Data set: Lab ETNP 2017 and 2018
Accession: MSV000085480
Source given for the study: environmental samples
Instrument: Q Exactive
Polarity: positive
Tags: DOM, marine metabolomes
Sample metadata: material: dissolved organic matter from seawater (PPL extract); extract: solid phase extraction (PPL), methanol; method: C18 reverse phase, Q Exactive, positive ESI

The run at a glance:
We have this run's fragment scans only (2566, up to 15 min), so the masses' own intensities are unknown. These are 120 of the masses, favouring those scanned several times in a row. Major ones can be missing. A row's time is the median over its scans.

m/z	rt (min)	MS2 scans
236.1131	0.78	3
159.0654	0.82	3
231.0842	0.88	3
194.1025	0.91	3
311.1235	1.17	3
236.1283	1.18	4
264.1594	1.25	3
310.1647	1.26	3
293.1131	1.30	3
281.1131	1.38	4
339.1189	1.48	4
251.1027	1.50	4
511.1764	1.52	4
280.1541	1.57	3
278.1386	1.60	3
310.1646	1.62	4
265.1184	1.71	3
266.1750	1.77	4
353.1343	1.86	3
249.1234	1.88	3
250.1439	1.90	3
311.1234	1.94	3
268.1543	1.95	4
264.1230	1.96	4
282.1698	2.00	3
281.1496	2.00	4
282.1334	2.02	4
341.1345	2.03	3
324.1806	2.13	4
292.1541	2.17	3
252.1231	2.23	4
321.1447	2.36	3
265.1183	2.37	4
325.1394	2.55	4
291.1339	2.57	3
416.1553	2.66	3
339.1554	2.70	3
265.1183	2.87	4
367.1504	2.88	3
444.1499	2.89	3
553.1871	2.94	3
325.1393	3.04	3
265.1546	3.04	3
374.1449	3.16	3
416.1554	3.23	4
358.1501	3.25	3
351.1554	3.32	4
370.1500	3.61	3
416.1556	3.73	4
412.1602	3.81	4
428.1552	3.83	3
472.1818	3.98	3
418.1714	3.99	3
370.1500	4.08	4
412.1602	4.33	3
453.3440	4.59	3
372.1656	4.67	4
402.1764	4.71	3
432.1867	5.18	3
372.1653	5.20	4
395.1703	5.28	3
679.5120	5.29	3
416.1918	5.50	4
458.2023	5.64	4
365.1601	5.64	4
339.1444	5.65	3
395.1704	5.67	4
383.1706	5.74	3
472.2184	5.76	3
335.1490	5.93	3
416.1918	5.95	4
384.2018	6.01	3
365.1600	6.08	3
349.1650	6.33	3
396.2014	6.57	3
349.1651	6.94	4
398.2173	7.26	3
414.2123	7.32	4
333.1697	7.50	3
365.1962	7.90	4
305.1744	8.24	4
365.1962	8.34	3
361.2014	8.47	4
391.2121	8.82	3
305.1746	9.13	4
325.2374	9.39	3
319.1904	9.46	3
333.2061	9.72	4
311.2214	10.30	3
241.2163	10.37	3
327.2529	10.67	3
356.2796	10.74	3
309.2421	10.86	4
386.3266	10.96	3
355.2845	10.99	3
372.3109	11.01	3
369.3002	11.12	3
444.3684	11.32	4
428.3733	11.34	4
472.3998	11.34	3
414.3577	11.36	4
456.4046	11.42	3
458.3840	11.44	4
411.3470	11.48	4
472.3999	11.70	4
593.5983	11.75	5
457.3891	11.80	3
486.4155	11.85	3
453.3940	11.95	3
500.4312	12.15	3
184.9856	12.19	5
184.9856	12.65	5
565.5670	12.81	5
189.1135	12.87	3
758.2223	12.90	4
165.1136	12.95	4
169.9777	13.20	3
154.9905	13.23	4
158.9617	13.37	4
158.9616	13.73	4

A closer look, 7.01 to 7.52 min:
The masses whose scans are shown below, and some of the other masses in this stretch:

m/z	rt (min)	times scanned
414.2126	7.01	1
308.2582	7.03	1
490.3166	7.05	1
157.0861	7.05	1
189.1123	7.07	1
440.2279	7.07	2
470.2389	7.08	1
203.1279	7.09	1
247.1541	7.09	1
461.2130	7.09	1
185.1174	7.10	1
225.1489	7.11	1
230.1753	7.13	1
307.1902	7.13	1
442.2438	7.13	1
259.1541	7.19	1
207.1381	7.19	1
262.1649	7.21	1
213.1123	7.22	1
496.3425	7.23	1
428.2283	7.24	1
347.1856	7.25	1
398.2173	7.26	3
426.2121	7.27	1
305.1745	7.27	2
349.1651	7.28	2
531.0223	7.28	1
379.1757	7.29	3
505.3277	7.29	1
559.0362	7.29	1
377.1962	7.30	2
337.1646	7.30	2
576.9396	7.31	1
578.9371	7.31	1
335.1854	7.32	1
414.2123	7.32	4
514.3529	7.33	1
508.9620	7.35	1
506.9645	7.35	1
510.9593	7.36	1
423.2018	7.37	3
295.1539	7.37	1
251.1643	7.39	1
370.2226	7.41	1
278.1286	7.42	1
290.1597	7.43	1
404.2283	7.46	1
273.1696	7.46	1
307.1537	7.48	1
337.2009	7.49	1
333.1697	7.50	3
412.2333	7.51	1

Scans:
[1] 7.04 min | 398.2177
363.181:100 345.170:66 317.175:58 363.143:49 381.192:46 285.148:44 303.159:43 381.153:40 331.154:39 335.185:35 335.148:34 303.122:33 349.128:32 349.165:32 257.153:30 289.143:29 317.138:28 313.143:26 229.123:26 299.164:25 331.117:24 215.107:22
C20H32NO7+; most likely C20H28O7 as [M+NH4]+. No structure assigned.
Peak formulas, by exact mass: 381.192: C20H29O7+ (NH3 lost); 363.181: C20H27O6+ (H2O + NH3 lost); 349.165: C19H25O6+; 345.170: C20H25O5+ (2 H2O + NH3 lost); 335.185: C19H27O5+ (CH5NO2 lost); 335.148: C18H23O6+; 331.154: C19H23O5+; 317.175: C19H25O4+; 317.138: C18H21O5+; 313.143: C19H21O4+; 303.159: C18H23O4+; 303.122: C17H19O5+; 299.164: C19H23O3+; 289.143: C17H21O4+; 285.148: C18H21O3+; 257.153: C17H21O2+; 215.107: C14H15O2+

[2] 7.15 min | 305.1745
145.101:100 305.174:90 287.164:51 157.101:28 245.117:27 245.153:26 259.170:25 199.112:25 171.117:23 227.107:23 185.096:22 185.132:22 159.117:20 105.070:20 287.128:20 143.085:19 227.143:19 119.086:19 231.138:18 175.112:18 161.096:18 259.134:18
The ion is C18H25O4+.
Peak formulas, by exact mass: 305.174: C18H25O4+ (precursor); 287.164: C18H23O3+ (H2O lost); 259.170: C17H23O2+ (CH2O2 lost); 245.153: C16H21O2+ (C2H4O2 lost); 245.117: C15H17O3+ (C3H8O lost); 231.138: C15H19O2+ (C3H6O2 lost); 227.143: C16H19O+ (C2H6O3 lost); 227.107: C15H15O2+; 199.112: C14H15O+; 185.132: C14H17+; 185.096: C13H13O+; 175.112: C12H15O+; 171.117: C13H15+; 161.096: C11H13O+; 159.117: C12H15+; 157.101: C12H13+; 143.085: C11H11+; 119.086: C9H11+; 105.070: C8H9+

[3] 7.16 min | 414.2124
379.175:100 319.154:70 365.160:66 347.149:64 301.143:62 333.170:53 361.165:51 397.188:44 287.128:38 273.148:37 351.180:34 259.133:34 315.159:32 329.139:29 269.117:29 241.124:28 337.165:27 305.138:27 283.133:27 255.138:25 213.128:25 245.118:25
C20H32NO8+; most likely C20H28O8 as [M+NH4]+. No structure assigned.
Peak formulas, by exact mass: 379.175: C20H27O7+ (H2O + NH3 lost); 365.160: C19H25O7+; 361.165: C20H25O6+ (2 H2O + NH3 lost); 351.180: C19H27O6+ (CH5NO2 lost); 347.149: C19H23O6+; 337.165: C18H25O6+ (C2H7NO2 lost); 333.170: C19H25O5+; 329.139: C19H21O5+; 319.154: C18H23O5+; 315.159: C19H23O4+; 305.138: C17H21O5+; 301.143: C18H21O4+; 287.128: C17H19O4+; 283.133: C18H19O3+; 273.148: C17H21O3+; 269.117: C17H17O3+; 255.138: C17H19O2+; 213.128: C15H17O+

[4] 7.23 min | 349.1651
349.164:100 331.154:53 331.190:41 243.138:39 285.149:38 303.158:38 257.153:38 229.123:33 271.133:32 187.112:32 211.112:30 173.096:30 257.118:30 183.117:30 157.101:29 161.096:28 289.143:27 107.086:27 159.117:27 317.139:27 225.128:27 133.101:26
The ion is C19H25O6+.
Peak formulas, by exact mass: 349.164: C19H25O6+ (precursor); 331.154: C19H23O5+ (H2O lost); 317.139: C18H21O5+ (CH4O lost); 303.158: C18H23O4+ (CH2O2 lost); 289.143: C17H21O4+ (C2H4O2 lost); 285.149: C18H21O3+ (CH2O2 + H2O lost); 271.133: C17H19O3+ (C2H6O3 lost); 257.153: C17H21O2+ (C2H4O4 lost); 257.118: C16H17O3+ (C3H8O3 lost); 243.138: C16H19O2+; 229.123: C15H17O2+; 225.128: C16H17O+; 211.112: C15H15O+; 187.112: C13H15O+; 183.117: C14H15+; 173.096: C12H13O+; 161.096: C11H13O+; 159.117: C12H15+; 157.101: C12H13+; 107.086: C8H11+

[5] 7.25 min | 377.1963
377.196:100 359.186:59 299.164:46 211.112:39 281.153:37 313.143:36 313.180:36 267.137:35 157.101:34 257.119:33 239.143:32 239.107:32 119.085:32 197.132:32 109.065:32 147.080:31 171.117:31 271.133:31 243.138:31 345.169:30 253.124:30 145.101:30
The ion is C21H29O6+.
Peak formulas, by exact mass: 377.196: C21H29O6+ (precursor); 359.186: C21H27O5+ (H2O lost); 345.169: C20H25O5+ (CH4O lost); 313.180: C20H25O3+ (CH2O2 + H2O lost); 313.143: C19H21O4+; 299.164: C19H23O3+ (C2H6O3 lost); 281.153: C19H21O2+; 271.133: C17H19O3+; 267.137: C18H19O2+; 243.138: C16H19O2+; 239.143: C17H19O+; 211.112: C15H15O+; 197.132: C15H17+; 171.117: C13H15+; 157.101: C12H13+; 147.080: C10H11O+; 119.085: C9H11+; 109.065: C7H9O+

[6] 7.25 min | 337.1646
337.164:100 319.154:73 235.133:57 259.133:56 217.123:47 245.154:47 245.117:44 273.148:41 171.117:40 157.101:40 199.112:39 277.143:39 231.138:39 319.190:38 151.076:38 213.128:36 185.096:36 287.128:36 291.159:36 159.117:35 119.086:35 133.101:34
The ion is C18H25O6+.
Peak formulas, by exact mass: 337.164: C18H25O6+ (precursor); 319.154: C18H23O5+ (H2O lost); 291.159: C17H23O4+ (CH2O2 lost); 287.128: C17H19O4+; 277.143: C16H21O4+ (C2H4O2 lost); 273.148: C17H21O3+ (CH2O2 + H2O lost); 259.133: C16H19O3+ (C2H6O3 lost); 245.154: C16H21O2+ (C2H4O4 lost); 245.117: C15H17O3+ (C3H8O3 lost); 235.133: C14H19O3+; 231.138: C15H19O2+; 217.123: C14H17O2+; 213.128: C15H17O+; 199.112: C14H15O+; 185.096: C13H13O+; 171.117: C13H15+; 159.117: C12H15+; 157.101: C12H13+; 151.076: C9H11O2+; 119.086: C9H11+

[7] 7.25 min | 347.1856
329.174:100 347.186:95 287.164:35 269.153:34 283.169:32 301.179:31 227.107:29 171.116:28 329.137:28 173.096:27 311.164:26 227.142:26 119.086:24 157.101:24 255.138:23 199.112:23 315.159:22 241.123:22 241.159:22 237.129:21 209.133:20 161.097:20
The ion is C20H27O5+.
Peak formulas, by exact mass: 347.186: C20H27O5+ (precursor); 329.174: C20H25O4+ (H2O lost); 315.159: C19H23O4+ (CH4O lost); 311.164: C20H23O3+ (2 H2O lost); 301.179: C19H25O3+ (CH2O2 lost); 287.164: C18H23O3+ (C2H4O2 lost); 283.169: C19H23O2+ (CH2O2 + H2O lost); 269.153: C18H21O2+ (C2H6O3 lost); 255.138: C17H19O2+ (C3H8O3 lost); 241.159: C17H21O+; 241.123: C16H17O2+; 227.142: C16H19O+; 227.107: C15H15O2+; 209.133: C16H17+; 199.112: C14H15O+; 173.096: C12H13O+; 171.116: C13H15+; 161.097: C11H13O+; 157.101: C12H13+; 119.086: C9H11+

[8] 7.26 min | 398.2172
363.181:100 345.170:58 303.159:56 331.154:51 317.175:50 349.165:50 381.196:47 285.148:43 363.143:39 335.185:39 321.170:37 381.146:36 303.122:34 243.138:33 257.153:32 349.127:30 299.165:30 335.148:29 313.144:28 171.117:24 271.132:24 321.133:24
C20H32NO7+; most likely C20H28O7 as [M+NH4]+. No structure assigned.
Peak formulas, by exact mass: 363.181: C20H27O6+ (H2O + NH3 lost); 349.165: C19H25O6+; 345.170: C20H25O5+ (2 H2O + NH3 lost); 335.185: C19H27O5+ (CH5NO2 lost); 335.148: C18H23O6+; 331.154: C19H23O5+; 321.170: C18H25O5+ (C2H7NO2 lost); 321.133: C17H21O6+; 317.175: C19H25O4+; 313.144: C19H21O4+; 303.159: C18H23O4+; 303.122: C17H19O5+; 299.165: C19H23O3+; 285.148: C18H21O3+; 257.153: C17H21O2+; 171.117: C13H15+

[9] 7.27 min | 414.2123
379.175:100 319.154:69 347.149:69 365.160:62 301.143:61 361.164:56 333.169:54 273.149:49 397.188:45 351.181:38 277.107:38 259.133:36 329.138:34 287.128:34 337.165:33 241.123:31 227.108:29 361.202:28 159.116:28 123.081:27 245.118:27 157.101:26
C20H32NO8+; most likely C20H28O8 as [M+NH4]+. No structure assigned.
Peak formulas, by exact mass: 379.175: C20H27O7+ (H2O + NH3 lost); 365.160: C19H25O7+; 361.164: C20H25O6+ (2 H2O + NH3 lost); 351.181: C19H27O6+ (CH5NO2 lost); 347.149: C19H23O6+; 337.165: C18H25O6+ (C2H7NO2 lost); 333.169: C19H25O5+; 329.138: C19H21O5+; 319.154: C18H23O5+; 301.143: C18H21O4+; 287.128: C17H19O4+; 273.149: C17H21O3+; 227.108: C15H15O2+; 159.116: C12H15+; 157.101: C12H13+; 123.081: C8H11O+

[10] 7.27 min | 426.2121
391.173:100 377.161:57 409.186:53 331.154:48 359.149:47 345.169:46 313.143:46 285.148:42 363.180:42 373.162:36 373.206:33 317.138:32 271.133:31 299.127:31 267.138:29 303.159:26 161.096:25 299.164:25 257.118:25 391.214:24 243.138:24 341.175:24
C21H32NO8+; most likely C21H28O8 as [M+NH4]+. No structure assigned.
Peak formulas, by exact mass: 409.186: C21H29O8+ (NH3 lost); 391.173: C21H27O7+ (H2O + NH3 lost); 377.161: C20H25O7+; 363.180: C20H27O6+ (CH5NO2 lost); 359.149: C20H23O6+; 345.169: C20H25O5+; 331.154: C19H23O5+; 317.138: C18H21O5+; 313.143: C19H21O4+; 303.159: C18H23O4+; 299.164: C19H23O3+; 299.127: C18H19O4+; 285.148: C18H21O3+; 267.138: C18H19O2+; 243.138: C16H19O2+; 161.096: C11H13O+

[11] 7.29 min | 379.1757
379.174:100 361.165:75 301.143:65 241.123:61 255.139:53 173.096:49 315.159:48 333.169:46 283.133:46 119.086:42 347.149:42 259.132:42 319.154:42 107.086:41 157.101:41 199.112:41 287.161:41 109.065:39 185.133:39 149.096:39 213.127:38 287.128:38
The ion is C20H27O7+.
Peak formulas, by exact mass: 379.174: C20H27O7+ (precursor); 361.165: C20H25O6+ (H2O lost); 347.149: C19H23O6+ (CH4O lost); 333.169: C19H25O5+ (CH2O2 lost); 319.154: C18H23O5+ (C2H4O2 lost); 315.159: C19H23O4+ (CH2O2 + H2O lost); 301.143: C18H21O4+ (C2H6O3 lost); 287.128: C17H19O4+ (C3H8O3 lost); 283.133: C18H19O3+; 259.132: C16H19O3+; 255.139: C17H19O2+; 241.123: C16H17O2+; 213.127: C15H17O+; 199.112: C14H15O+; 185.133: C14H17+; 173.096: C12H13O+; 157.101: C12H13+; 149.096: C10H13O+; 119.086: C9H11+; 109.065: C7H9O+; 107.086: C8H11+

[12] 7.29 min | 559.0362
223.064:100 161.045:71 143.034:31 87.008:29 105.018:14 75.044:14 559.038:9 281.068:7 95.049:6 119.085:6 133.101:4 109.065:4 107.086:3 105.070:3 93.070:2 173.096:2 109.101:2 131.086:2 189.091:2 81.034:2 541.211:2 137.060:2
Fragments with one fitting formula: 161.045 C6H9O5+, 143.034 C6H7O4+, 119.085 C9H11+, 105.018 C3H5O4+, 95.049 C6H7O+, 87.008 C3H3O3+, 75.044 C3H7O2+. No confident formula. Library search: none.

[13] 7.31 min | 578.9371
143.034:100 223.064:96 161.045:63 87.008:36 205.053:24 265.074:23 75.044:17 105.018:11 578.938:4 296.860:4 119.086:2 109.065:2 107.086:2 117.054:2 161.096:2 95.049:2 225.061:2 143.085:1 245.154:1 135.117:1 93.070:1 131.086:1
Fragments with one fitting formula: 161.045 C6H9O5+, 143.034 C6H7O4+, 105.018 C3H5O4+, 87.008 C3H3O3+, 75.044 C3H7O2+. No confident formula. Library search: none.

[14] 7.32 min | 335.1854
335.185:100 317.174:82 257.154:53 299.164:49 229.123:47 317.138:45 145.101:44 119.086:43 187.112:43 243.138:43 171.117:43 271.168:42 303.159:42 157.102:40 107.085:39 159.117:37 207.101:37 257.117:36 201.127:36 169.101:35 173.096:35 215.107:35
The ion is C19H27O5+.
Peak formulas, by exact mass: 335.185: C19H27O5+ (precursor); 317.174: C19H25O4+ (H2O lost); 303.159: C18H23O4+ (CH4O lost); 299.164: C19H23O3+ (2 H2O lost); 257.154: C17H21O2+ (C2H6O3 lost); 257.117: C16H17O3+; 243.138: C16H19O2+ (C3H8O3 lost); 229.123: C15H17O2+; 215.107: C14H15O2+; 207.101: C12H15O3+; 201.127: C14H17O+; 187.112: C13H15O+; 173.096: C12H13O+; 171.117: C13H15+; 169.101: C13H13+; 159.117: C12H15+; 157.102: C12H13+; 119.086: C9H11+; 107.085: C8H11+

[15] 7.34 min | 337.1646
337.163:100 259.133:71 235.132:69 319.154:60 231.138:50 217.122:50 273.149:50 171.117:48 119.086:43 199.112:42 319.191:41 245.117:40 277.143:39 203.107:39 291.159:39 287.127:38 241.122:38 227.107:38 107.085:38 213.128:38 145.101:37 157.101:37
The ion is C18H25O6+.
Peak formulas, by exact mass: 337.163: C18H25O6+ (precursor); 319.154: C18H23O5+ (H2O lost); 291.159: C17H23O4+ (CH2O2 lost); 287.127: C17H19O4+; 277.143: C16H21O4+ (C2H4O2 lost); 273.149: C17H21O3+ (CH2O2 + H2O lost); 259.133: C16H19O3+ (C2H6O3 lost); 245.117: C15H17O3+ (C3H8O3 lost); 241.122: C16H17O2+; 235.132: C14H19O3+; 231.138: C15H19O2+; 227.107: C15H15O2+; 217.122: C14H17O2+; 213.128: C15H17O+; 203.107: C13H15O2+; 199.112: C14H15O+; 171.117: C13H15+; 157.101: C12H13+; 119.086: C9H11+; 107.085: C8H11+

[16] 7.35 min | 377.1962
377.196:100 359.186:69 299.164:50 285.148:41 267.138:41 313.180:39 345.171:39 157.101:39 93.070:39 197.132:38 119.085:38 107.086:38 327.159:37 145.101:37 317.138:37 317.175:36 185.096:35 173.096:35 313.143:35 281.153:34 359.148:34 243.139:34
C21H29O6+; most likely C21H28O6 as [M+H]+. No structure assigned.
Peak formulas, by exact mass: 377.196: C21H29O6+ (precursor); 359.186: C21H27O5+ (H2O lost); 345.171: C20H25O5+ (CH4O lost); 327.159: C20H23O4+; 317.175: C19H25O4+ (C2H4O2 lost); 317.138: C18H21O5+ (C3H8O lost); 313.180: C20H25O3+ (CH2O2 + H2O lost); 313.143: C19H21O4+; 299.164: C19H23O3+ (C2H6O3 lost); 285.148: C18H21O3+ (C3H8O3 lost); 281.153: C19H21O2+; 267.138: C18H19O2+; 243.139: C16H19O2+; 197.132: C15H17+; 185.096: C13H13O+; 173.096: C12H13O+; 157.101: C12H13+; 119.085: C9H11+; 107.086: C8H11+; 93.070: C7H9+

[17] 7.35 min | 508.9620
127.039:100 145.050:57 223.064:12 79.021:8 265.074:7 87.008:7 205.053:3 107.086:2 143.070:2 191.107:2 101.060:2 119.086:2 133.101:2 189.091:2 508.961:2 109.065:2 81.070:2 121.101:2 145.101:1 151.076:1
Fragments with one fitting formula: 145.050 C6H9O4+, 127.039 C6H7O3+, 87.008 C3H3O3+. No confident formula. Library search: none.

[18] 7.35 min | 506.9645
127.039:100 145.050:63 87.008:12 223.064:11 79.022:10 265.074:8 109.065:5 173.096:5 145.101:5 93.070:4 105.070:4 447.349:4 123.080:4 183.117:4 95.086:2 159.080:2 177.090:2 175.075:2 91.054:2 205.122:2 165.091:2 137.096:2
Fragments with one fitting formula: 145.050 C6H9O4+, 127.039 C6H7O3+, 109.065 C7H9O+, 87.008 C3H3O3+. No confident formula. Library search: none.

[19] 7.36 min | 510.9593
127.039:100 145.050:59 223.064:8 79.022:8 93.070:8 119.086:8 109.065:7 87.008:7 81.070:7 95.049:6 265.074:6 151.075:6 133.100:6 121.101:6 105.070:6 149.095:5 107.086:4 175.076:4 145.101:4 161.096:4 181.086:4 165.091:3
Fragments with one fitting formula: 145.050 C6H9O4+, 127.039 C6H7O3+, 121.101 C9H13+, 119.086 C9H11+, 109.065 C7H9O+, 105.070 C8H9+, 95.049 C6H7O+, 93.070 C7H9+, 87.008 C3H3O3+, 81.070 C6H9+. No confident formula. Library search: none.

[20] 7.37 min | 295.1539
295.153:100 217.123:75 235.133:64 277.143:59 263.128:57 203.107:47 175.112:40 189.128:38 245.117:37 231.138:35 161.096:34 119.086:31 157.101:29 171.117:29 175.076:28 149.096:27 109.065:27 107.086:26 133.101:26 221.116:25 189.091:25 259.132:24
C16H23O5+; most likely C16H22O5 as [M+H]+. No structure assigned.
Peak formulas, by exact mass: 295.153: C16H23O5+ (precursor); 277.143: C16H21O4+ (H2O lost); 263.128: C15H19O4+ (CH4O lost); 259.132: C16H19O3+ (2 H2O lost); 245.117: C15H17O3+; 235.133: C14H19O3+ (C2H4O2 lost); 231.138: C15H19O2+ (CH2O2 + H2O lost); 217.123: C14H17O2+ (C2H6O3 lost); 203.107: C13H15O2+ (C3H8O3 lost); 189.128: C13H17O+; 189.091: C12H13O2+; 175.112: C12H15O+; 175.076: C11H11O2+; 171.117: C13H15+; 161.096: C11H13O+; 157.101: C12H13+; 149.096: C10H13O+; 119.086: C9H11+; 109.065: C7H9O+; 107.086: C8H11+

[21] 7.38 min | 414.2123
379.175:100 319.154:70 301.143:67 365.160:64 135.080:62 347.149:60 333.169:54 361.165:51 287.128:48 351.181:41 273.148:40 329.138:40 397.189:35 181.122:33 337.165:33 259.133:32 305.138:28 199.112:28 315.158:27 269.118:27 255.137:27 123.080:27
C20H32NO8+; most likely C20H28O8 as [M+NH4]+. No structure assigned.
Peak formulas, by exact mass: 379.175: C20H27O7+ (H2O + NH3 lost); 365.160: C19H25O7+; 361.165: C20H25O6+ (2 H2O + NH3 lost); 351.181: C19H27O6+ (CH5NO2 lost); 347.149: C19H23O6+; 337.165: C18H25O6+ (C2H7NO2 lost); 333.169: C19H25O5+; 329.138: C19H21O5+; 319.154: C18H23O5+; 315.158: C19H23O4+; 305.138: C17H21O5+; 301.143: C18H21O4+; 287.128: C17H19O4+; 273.148: C17H21O3+; 269.118: C17H17O3+; 255.137: C17H19O2+; 199.112: C14H15O+; 181.122: C11H17O2+; 135.080: C9H11O+; 123.080: C8H11O+

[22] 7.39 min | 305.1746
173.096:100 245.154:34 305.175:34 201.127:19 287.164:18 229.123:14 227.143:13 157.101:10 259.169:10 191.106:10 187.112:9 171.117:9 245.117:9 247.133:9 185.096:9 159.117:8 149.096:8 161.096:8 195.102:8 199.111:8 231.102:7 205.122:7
The ion is C18H25O4+.
Peak formulas, by exact mass: 305.175: C18H25O4+ (precursor); 287.164: C18H23O3+ (H2O lost); 259.169: C17H23O2+ (CH2O2 lost); 247.133: C15H19O3+ (C3H6O lost); 245.154: C16H21O2+ (C2H4O2 lost); 245.117: C15H17O3+ (C3H8O lost); 231.102: C14H15O3+ (C4H10O lost); 229.123: C15H17O2+ (C3H8O2 lost); 227.143: C16H19O+ (C2H6O3 lost); 205.122: C13H17O2+; 201.127: C14H17O+; 199.111: C14H15O+; 195.102: C11H15O3+; 191.106: C12H15O2+; 187.112: C13H15O+; 185.096: C13H13O+; 173.096: C12H13O+; 171.117: C13H15+; 161.096: C11H13O+; 159.117: C12H15+; 157.101: C12H13+; 149.096: C10H13O+

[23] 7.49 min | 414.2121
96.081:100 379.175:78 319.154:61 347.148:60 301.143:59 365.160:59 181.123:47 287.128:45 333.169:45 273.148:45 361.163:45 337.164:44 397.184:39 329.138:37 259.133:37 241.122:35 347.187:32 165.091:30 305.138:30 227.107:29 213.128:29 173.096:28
The ion is C20H32NO8+.
Peak formulas, by exact mass: 397.184: C20H29O8+ (NH3 lost); 379.175: C20H27O7+ (H2O + NH3 lost); 365.160: C19H25O7+; 361.163: C20H25O6+ (2 H2O + NH3 lost); 347.148: C19H23O6+; 337.164: C18H25O6+ (C2H7NO2 lost); 333.169: C19H25O5+; 329.138: C19H21O5+; 319.154: C18H23O5+; 305.138: C17H21O5+; 301.143: C18H21O4+; 287.128: C17H19O4+; 273.148: C17H21O3+; 227.107: C15H15O2+; 213.128: C15H17O+; 181.123: C11H17O2+; 173.096: C12H13O+; 165.091: C10H13O2+

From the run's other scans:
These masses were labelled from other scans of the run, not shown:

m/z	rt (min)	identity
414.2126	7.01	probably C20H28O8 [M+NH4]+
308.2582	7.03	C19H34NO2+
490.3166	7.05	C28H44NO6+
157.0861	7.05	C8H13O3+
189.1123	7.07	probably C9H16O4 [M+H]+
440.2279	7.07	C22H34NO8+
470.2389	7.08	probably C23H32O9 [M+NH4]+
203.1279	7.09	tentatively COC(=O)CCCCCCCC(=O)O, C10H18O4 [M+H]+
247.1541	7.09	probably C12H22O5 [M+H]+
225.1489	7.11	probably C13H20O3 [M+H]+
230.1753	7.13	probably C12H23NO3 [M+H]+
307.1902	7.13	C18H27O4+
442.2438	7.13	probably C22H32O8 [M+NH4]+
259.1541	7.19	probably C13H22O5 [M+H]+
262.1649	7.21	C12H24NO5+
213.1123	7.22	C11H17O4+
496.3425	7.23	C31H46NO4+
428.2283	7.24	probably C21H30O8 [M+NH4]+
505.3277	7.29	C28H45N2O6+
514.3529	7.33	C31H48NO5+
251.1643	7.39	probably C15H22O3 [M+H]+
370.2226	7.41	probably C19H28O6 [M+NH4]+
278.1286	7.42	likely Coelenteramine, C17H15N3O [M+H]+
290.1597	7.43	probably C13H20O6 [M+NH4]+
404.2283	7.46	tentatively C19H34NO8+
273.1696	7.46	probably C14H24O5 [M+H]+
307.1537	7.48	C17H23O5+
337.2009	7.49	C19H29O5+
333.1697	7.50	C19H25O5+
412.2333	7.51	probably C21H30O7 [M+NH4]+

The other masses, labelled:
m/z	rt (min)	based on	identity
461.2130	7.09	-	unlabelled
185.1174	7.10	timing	probably [M+H-H2O]+ of the molecule that gives 203.1279 (tentatively COC(=O)CCCCCCCC(=O)O)
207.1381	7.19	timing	probably [M+H-H2O]+ of the molecule that gives 225.1489 (C13H20O3)
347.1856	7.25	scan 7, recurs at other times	C20H27O5+ (perhaps background, or a peak's tail)
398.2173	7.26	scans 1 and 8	probably C20H28O7 [M+NH4]+
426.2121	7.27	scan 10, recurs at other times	probably C21H28O8 [M+NH4]+ (perhaps background, or a peak's tail)
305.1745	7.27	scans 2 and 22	C18H25O4+
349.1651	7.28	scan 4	C19H25O6+
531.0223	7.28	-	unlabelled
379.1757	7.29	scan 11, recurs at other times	C20H27O7+ (perhaps background, or a peak's tail)
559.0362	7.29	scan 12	unlabelled
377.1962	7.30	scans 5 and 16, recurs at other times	probably C21H28O6 [M+H]+ (perhaps background, or a peak's tail)
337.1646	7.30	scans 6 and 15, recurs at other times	C18H25O6+ (perhaps background, or a peak's tail)
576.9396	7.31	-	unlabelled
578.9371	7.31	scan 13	unlabelled
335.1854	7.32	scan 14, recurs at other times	C19H27O5+ (perhaps background, or a peak's tail)
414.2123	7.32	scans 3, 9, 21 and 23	probably C20H28O8 [M+NH4]+
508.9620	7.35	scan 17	unlabelled
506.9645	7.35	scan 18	unlabelled
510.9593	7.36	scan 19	unlabelled
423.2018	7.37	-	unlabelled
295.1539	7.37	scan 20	probably C16H22O5 [M+H]+

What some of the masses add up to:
- At 7.09 min, 2 masses probably come from one molecule, tentatively COC(=O)CCCCCCCC(=O)O (C10H18O4): 203.1279 [M+H]+ and 185.1174 [M+H-H2O]+.
- At 7.11 min, 2 masses probably come from one molecule, C13H20O3: 225.1489 [M+H]+ and 207.1381 [M+H-H2O]+.